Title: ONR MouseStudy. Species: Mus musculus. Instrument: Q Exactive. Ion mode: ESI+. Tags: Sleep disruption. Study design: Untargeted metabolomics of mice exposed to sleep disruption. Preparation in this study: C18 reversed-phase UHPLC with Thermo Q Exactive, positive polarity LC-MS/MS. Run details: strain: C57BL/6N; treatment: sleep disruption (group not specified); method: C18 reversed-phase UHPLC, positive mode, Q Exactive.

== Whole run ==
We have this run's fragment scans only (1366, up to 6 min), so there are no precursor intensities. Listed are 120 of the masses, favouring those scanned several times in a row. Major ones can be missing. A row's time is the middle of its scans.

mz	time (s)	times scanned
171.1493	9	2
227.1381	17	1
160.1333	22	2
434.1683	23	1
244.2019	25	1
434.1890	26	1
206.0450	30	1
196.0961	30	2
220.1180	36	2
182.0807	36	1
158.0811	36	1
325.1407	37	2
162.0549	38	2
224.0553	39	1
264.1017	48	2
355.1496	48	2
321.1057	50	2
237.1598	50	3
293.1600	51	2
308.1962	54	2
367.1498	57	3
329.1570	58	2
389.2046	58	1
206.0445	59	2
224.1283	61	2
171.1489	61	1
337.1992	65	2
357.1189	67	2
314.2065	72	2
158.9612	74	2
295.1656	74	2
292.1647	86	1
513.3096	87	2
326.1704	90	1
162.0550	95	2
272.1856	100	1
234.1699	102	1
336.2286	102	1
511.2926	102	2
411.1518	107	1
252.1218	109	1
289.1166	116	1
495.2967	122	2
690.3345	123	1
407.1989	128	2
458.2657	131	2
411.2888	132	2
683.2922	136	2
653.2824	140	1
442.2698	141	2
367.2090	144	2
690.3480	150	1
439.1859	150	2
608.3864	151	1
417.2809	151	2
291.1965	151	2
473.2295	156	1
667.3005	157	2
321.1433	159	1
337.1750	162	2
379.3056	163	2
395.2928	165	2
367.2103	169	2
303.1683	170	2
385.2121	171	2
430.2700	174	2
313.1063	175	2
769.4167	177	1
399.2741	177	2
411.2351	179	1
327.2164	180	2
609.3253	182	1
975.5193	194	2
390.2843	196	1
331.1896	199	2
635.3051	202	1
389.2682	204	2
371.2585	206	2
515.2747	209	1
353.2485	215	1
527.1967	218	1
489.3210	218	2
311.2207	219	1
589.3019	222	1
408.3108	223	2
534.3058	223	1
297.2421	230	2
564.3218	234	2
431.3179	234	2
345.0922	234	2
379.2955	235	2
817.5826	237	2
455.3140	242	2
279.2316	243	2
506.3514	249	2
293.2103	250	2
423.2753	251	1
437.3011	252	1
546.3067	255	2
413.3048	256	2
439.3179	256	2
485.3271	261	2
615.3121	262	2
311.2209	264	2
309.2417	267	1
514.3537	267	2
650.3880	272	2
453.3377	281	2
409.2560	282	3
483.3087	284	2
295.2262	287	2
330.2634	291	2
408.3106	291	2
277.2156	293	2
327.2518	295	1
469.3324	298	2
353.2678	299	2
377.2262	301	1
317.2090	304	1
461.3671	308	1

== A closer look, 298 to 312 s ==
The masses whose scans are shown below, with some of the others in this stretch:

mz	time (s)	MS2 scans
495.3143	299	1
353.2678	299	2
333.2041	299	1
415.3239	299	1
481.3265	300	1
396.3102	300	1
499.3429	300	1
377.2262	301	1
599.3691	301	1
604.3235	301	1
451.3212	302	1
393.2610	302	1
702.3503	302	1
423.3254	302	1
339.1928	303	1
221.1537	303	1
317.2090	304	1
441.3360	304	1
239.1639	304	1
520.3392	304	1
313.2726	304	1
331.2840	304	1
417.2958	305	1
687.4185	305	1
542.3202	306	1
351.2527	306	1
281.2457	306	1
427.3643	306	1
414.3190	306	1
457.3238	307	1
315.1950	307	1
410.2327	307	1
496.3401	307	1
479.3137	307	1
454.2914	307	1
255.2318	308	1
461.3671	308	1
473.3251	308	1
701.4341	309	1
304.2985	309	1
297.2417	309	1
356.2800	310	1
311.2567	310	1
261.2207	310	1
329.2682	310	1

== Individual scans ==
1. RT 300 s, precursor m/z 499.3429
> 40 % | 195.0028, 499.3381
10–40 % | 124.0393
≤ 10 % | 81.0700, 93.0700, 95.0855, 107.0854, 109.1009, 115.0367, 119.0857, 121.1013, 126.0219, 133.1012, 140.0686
By mass alone: 119.0857 C9H11+, 109.1009 C8H13+, 95.0855 C7H11+, 93.0700 C7H9+, 81.0700 C6H9+.

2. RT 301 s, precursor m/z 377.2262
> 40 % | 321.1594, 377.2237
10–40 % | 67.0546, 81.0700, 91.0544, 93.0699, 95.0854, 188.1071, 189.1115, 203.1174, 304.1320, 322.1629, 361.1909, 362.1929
By mass alone: 95.0854 C7H11+, 93.0699 C7H9+, 91.0544 C7H7+, 81.0700 C6H9+, 67.0546 C5H7+.

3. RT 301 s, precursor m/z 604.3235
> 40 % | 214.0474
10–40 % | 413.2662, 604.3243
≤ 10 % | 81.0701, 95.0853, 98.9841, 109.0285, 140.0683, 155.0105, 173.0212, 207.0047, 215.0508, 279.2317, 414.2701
Likely formula C34H47NO7 ([M+Na]+, ion C34H47NNaO7+). A better scan would help confirm this. (p = 0.77).
Assigned peaks:
  604.3243 C34H47NNaO7+ precursor
  214.0474 C10H9NNaO3+
  109.0285 C6H5O2+
Structure candidates for C34H47NO7 [M+Na]+, most likely first:
  0.14 CC(CCC(=O)O)C1CCC2C3C(O)CC4CC(OC(=O)CC5C(=O)Nc6ccccc65)CCC4(C)C3CC(O)C12C (in silico)
  0.86 something else

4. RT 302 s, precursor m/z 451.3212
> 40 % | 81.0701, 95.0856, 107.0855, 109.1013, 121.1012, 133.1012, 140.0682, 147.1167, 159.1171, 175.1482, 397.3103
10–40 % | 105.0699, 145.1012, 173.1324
The ion is C30H43O3+. (p = 1.00).
Assigned peaks:
  397.3103 C27H41O2+ loss of C3H2O
  175.1482 C13H19+
  173.1324 C13H17+
  159.1171 C12H15+
  147.1167 C11H15+
  145.1012 C11H13+
  109.1013 C8H13+
  107.0855 C8H11+
  105.0699 C8H9+
  95.0856 C7H11+
  81.0701 C6H9+

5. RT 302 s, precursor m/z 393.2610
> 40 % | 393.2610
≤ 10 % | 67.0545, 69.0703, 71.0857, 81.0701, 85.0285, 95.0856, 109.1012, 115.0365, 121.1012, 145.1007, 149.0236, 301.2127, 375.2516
Likely formula C21H38O5 ([M+Na]+, ion C21H38NaO5+). (p = 0.89).
Assigned peaks:
  393.2610 C21H38NaO5+ precursor
  375.2516 C21H36NaO4+ loss of H2O
  301.2127 C18H30NaO2+ loss of C3H8O3
  145.1007 C11H13+
  115.0365 C3H8NaO3+
  109.1012 C8H13+
  95.0856 C7H11+
  85.0285 C4H5O2+
  81.0701 C6H9+
  71.0857 C5H11+
  69.0703 C5H9+
  67.0545 C5H7+

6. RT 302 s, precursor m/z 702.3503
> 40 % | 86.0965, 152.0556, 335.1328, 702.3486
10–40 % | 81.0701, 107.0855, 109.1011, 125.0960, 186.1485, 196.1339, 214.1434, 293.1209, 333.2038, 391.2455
Formula candidates: C37H52NO12+, score 0.10. By mass alone: 109.1011 C8H13+, 107.0855 C8H11+, 86.0965 C5H12N+, 81.0701 C6H9+.

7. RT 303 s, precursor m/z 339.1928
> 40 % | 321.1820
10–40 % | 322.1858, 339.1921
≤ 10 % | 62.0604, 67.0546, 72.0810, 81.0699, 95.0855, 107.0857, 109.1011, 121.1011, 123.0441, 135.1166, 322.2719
[M+Na]+ of C20H28O3; best candidate, uncertain: CC(C)(O)c1ccc2c(c1)CCC1C(C)(C(=O)O)CCCC21C. (p = 0.51).
Assigned peaks:
  339.1921 C20H28NaO3+ precursor
  321.1820 C20H26NaO2+ loss of H2O
  123.0441 C7H7O2+
  109.1011 C8H13+
  95.0855 C7H11+
  81.0699 C6H9+
  67.0546 C5H7+
Structure candidates for C20H28O3 [M+Na]+, most likely first:
  0.51 CC(C)(O)c1ccc2c(c1)CCC1C(C)(C(=O)O)CCCC21C
  0.10 CC(C)c1ccc2c(c1)C(O)CC1C(C)(C(=O)O)CCCC21C
  0.03 CC(C)c1ccc2c(c1)CCC1C(C)(C(=O)O)CC(O)CC21C
  0.36 something else

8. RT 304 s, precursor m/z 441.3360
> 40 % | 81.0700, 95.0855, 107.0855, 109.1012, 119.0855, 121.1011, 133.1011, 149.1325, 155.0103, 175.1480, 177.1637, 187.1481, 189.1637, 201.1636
The ion is C29H45O3+. A better scan would help confirm this. (p = 0.98).
Assigned peaks:
  201.1636 C15H21+
  189.1637 C14H21+
  187.1481 C14H19+
  177.1637 C13H21+
  175.1480 C13H19+
  149.1325 C11H17+
  119.0855 C9H11+
  109.1012 C8H13+
  107.0855 C8H11+
  95.0855 C7H11+
  81.0700 C6H9+
Structure candidates for C29H44O3 [M+H]+, most likely first:
  0.11 Akebonic Acid, C=C1CCC2(C(=O)O)CCC3(C)C(=CCC4C5(C)CCC(O)C(C)(C)C5CCC43C)C2C1
  0.89 something else

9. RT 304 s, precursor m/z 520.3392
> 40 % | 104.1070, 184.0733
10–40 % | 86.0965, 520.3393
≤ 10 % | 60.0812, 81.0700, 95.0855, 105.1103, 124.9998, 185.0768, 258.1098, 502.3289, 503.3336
LPC 18:2, C26H50NO7P, [M+H]+; lysophosphatidylcholine by its class-specific fragments.
Assigned peaks:
  520.3393 C26H51NO7P+ precursor
  502.3289 C26H49NO6P+ loss of H2O
  184.0733 C5H15NO4P+
  124.9998 C2H6O4P+
  104.1070 C5H14NO+
  86.0965 C5H12N+
  60.0812 C3H10N+

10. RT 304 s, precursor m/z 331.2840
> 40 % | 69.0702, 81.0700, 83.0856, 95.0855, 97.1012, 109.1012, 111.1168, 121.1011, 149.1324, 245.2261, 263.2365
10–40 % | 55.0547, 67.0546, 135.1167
Likely formula C19H38O4 ([M+H]+, ion C19H39O4+). (p = 1.00). Likely class: Fatty Acyls.
Assigned peaks:
  263.2365 C18H31O+
  245.2261 C18H29+
  149.1324 C11H17+
  135.1167 C10H15+
  111.1168 C8H15+
  109.1012 C8H13+
  97.1012 C7H13+
  95.0855 C7H11+
  83.0856 C6H11+
  81.0700 C6H9+
  69.0702 C5H9+
  67.0546 C5H7+
  55.0547 C4H7+
Structure candidates for C19H38O4 [M+H]+, most likely first:
  0.18 methyl 9,18-dihydroxyoctadecanoate, COC(=O)CCCCCCCC(O)CCCCCCCCCO
  0.16 methyl 10,18-dihydroxyoctadecanoate, COC(=O)CCCCCCCCC(O)CCCCCCCCO
  0.04 methyl 9,10-dihydroxyoctadecanoate, CCCCCCCCC(O)C(O)CCCCCCCC(=O)OC
  0.62 something else

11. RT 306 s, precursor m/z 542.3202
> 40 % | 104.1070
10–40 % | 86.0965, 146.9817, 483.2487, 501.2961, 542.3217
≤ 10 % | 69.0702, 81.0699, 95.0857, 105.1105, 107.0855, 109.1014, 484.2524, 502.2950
Appears at about the same time as scan 9, and the two masses fit one molecule, C26H50NO7P, as [M+H]+ there and [M+Na]+ here. The ion is then C26H50NNaO7P+.
Assigned peaks:
  542.3217 C26H50NNaO7P+ precursor
  483.2487 C23H41NaO7P+ loss of C3H9N
  146.9817 C2H5NaO4P+
  109.1014 C8H13+
  107.0855 C8H11+
  104.1070 C5H14NO+
  95.0857 C7H11+
  86.0965 C5H12N+
  81.0699 C6H9+
  69.0702 C5H9+

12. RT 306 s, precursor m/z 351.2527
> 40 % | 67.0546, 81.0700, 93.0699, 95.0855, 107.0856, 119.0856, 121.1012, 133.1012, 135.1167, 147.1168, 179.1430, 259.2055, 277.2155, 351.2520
Likely formula C21H34O4 ([M+H]+, ion C21H35O4+). (p = 0.72).
Assigned peaks:
  351.2520 C21H35O4+ precursor
  277.2155 C18H29O2+ loss of C3H6O2
  259.2055 C18H27O+ loss of C3H8O3
  179.1430 C12H19O+ loss of C9H16O3
  147.1168 C11H15+
  135.1167 C10H15+
  119.0856 C9H11+
  107.0856 C8H11+
  95.0855 C7H11+
  93.0699 C7H9+
  81.0700 C6H9+
  67.0546 C5H7+

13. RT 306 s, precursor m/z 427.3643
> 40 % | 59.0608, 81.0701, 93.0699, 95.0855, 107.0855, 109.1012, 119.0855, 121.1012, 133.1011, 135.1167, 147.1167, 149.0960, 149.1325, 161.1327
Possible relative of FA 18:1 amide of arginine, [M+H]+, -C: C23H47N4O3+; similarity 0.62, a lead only. By mass alone: 161.1327 C12H17+, 149.1325 C11H17+, 147.1167 C11H15+, 135.1167 C10H15+, 119.0855 C9H11+, 109.1012 C8H13+, 107.0855 C8H11+, 95.0855 C7H11+, 93.0699 C7H9+, 81.0701 C6H9+, 59.0608 C2H7N2+.

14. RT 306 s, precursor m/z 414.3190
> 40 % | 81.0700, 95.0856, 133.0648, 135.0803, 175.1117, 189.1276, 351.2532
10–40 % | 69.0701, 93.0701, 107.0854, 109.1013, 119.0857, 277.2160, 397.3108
Best ion formula, uncertain: C23H44NO5+. A better scan would help confirm this. (p = 0.71).
Assigned peaks:
  351.2532 C21H35O4+
  189.1276 C13H17O+
  175.1117 C12H15O+
  135.0803 C9H11O+
  133.0648 C9H9O+
  119.0857 C9H11+
  109.1013 C8H13+
  107.0854 C8H11+
  95.0856 C7H11+
  93.0701 C7H9+
  81.0700 C6H9+
  69.0701 C5H9+

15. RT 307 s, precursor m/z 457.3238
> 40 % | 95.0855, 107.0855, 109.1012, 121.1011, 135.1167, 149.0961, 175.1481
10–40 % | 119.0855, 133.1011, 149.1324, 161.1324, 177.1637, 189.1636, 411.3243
Formula candidates: C24H45N2O6+, score 0.26. By mass alone: 161.1324 C12H17+, 149.1324 C11H17+, 135.1167 C10H15+, 119.0855 C9H11+, 109.1012 C8H13+, 107.0855 C8H11+, 95.0855 C7H11+.

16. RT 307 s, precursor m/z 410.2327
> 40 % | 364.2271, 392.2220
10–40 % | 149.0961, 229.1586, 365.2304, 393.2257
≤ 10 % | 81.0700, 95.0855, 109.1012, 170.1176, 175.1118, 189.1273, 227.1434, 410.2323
Best ion formula, uncertain: C25H32NO4+. (p = 0.50).
Assigned peaks:
  410.2323 C25H32NO4+ precursor
  392.2220 C25H30NO3+ loss of H2O
  364.2271 C24H30NO2+ loss of CH2O2
  229.1586 C16H21O+ loss of C9H11NO3
  227.1434 C16H19O+ loss of C9H13NO3
  189.1273 C13H17O+
  175.1118 C12H15O+
  170.1176 C9H16NO2+
  149.0961 C10H13O+
  109.1012 C8H13+
  95.0855 C7H11+
  81.0700 C6H9+

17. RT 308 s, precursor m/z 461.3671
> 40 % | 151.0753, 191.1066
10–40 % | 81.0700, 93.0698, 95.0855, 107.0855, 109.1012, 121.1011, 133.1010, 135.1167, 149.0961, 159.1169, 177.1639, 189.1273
Formula candidates: C26H53O4S+, score 0.18. By mass alone: 159.1169 C12H15+, 135.1167 C10H15+, 109.1012 C8H13+, 107.0855 C8H11+, 95.0855 C7H11+, 93.0698 C7H9+, 81.0700 C6H9+.

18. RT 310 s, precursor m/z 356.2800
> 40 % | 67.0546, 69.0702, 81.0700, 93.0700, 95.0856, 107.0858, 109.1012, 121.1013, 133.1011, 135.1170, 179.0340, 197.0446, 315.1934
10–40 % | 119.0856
Likely formula C20H34O4 ([M+NH4]+, ion C20H38NO4+). (p = 0.87). Likely class: Prenol lipids.
Assigned peaks:
  135.1170 C10H15+
  119.0856 C9H11+
  109.1012 C8H13+
  107.0858 C8H11+
  95.0856 C7H11+
  93.0700 C7H9+
  81.0700 C6H9+
  69.0702 C5H9+
  67.0546 C5H7+

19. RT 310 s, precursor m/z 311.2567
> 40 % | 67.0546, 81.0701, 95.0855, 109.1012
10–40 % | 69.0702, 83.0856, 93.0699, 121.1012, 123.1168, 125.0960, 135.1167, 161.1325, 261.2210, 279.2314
The ion is C19H35O3+. A better scan would help confirm this. (p = 0.95).
Assigned peaks:
  279.2314 C18H31O2+ loss of CH4O
  261.2210 C18H29O+
  161.1325 C12H17+
  135.1167 C10H15+ loss of C9H20O3
  125.0960 C8H13O+ loss of C11H22O2
  123.1168 C9H15+ loss of C10H20O3
  109.1012 C8H13+
  95.0855 C7H11+
  93.0699 C7H9+
  83.0856 C6H11+
  81.0701 C6H9+
  69.0702 C5H9+
  67.0546 C5H7+

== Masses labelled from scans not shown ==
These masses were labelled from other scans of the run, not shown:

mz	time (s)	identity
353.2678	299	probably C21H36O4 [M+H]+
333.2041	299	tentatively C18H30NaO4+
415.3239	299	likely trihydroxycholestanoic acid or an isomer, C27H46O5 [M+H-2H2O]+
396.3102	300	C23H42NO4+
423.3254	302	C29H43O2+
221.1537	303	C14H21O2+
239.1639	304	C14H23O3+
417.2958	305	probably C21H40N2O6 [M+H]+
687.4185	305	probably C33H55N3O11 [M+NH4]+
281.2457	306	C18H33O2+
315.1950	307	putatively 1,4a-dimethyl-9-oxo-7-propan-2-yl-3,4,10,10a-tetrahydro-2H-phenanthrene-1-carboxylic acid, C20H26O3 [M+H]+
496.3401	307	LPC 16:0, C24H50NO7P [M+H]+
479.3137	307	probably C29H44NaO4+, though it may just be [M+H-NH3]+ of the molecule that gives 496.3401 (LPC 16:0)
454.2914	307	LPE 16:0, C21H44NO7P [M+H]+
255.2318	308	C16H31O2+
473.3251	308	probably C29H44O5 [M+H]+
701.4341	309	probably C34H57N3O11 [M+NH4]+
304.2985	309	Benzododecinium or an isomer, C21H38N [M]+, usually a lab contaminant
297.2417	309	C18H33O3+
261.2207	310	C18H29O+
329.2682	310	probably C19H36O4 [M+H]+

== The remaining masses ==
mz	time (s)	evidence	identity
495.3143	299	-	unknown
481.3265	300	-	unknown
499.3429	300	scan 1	unknown
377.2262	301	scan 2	unknown
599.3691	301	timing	probably [M+NH4]+ of the molecule that gives 604.3235 (C34H47NO7)
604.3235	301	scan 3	probably C34H47NO7 [M+Na]+
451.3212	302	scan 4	C30H43O3+
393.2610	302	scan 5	probably C21H38O5 [M+Na]+
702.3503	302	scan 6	unknown
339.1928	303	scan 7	tentatively CC(C)(O)c1ccc2c(c1)CCC1C(C)(C(=O)O)CCCC21C, C20H28O3 [M+Na]+
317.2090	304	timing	probably [M+H]+ of the molecule that gives 339.1928 (tentatively CC(C)(O)c1ccc2c(c1)CCC1C(C)(C(=O)O)CCCC21C)
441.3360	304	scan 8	probably C29H45O3+
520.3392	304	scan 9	LPC 18:2, C26H50NO7P [M+H]+
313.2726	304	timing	probably [M+H-H2O]+ of the molecule that gives 331.2840 (C19H38O4)
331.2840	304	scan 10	probably C19H38O4 [M+H]+
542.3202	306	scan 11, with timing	probably [M+Na]+ of the molecule that gives 520.3392 (LPC 18:2)
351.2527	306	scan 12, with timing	probably C21H34O4 [M+H]+, though it may just be [M+Na]+ of the molecule that gives 329.2682 (C19H36O4)
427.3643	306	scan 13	unknown
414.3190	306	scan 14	tentatively C23H44NO5+
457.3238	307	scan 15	unknown
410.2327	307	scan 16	tentatively C25H32NO4+
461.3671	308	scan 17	unknown
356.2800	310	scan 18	probably C20H34O4 [M+NH4]+
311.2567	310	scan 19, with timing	probably [M+H-H2O]+ of the molecule that gives 329.2682 (C19H36O4)

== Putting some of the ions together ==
- At 301 s, 2 masses probably come from one molecule, C34H47NO7: 604.3235 [M+Na]+ and 599.3691 [M+NH4]+.
- At 303 s, 2 masses probably come from one molecule, tentatively CC(C)(O)c1ccc2c(c1)CCC1C(C)(C(=O)O)CCCC21C (C20H28O3): 339.1928 [M+Na]+ and 317.2090 [M+H]+.
- At 304 s, 2 masses probably come from one molecule, LPC 18:2 (C26H50NO7P): 520.3392 [M+H]+ and 542.3202 [M+Na]+.
- At 304 s, 2 masses probably come from one molecule, C19H38O4: 331.2840 [M+H]+ and 313.2726 [M+H-H2O]+.
- At 310 s, 2 masses probably come from one molecule, C19H36O4: 329.2682 [M+H]+ and 311.2567 [M+H-H2O]+.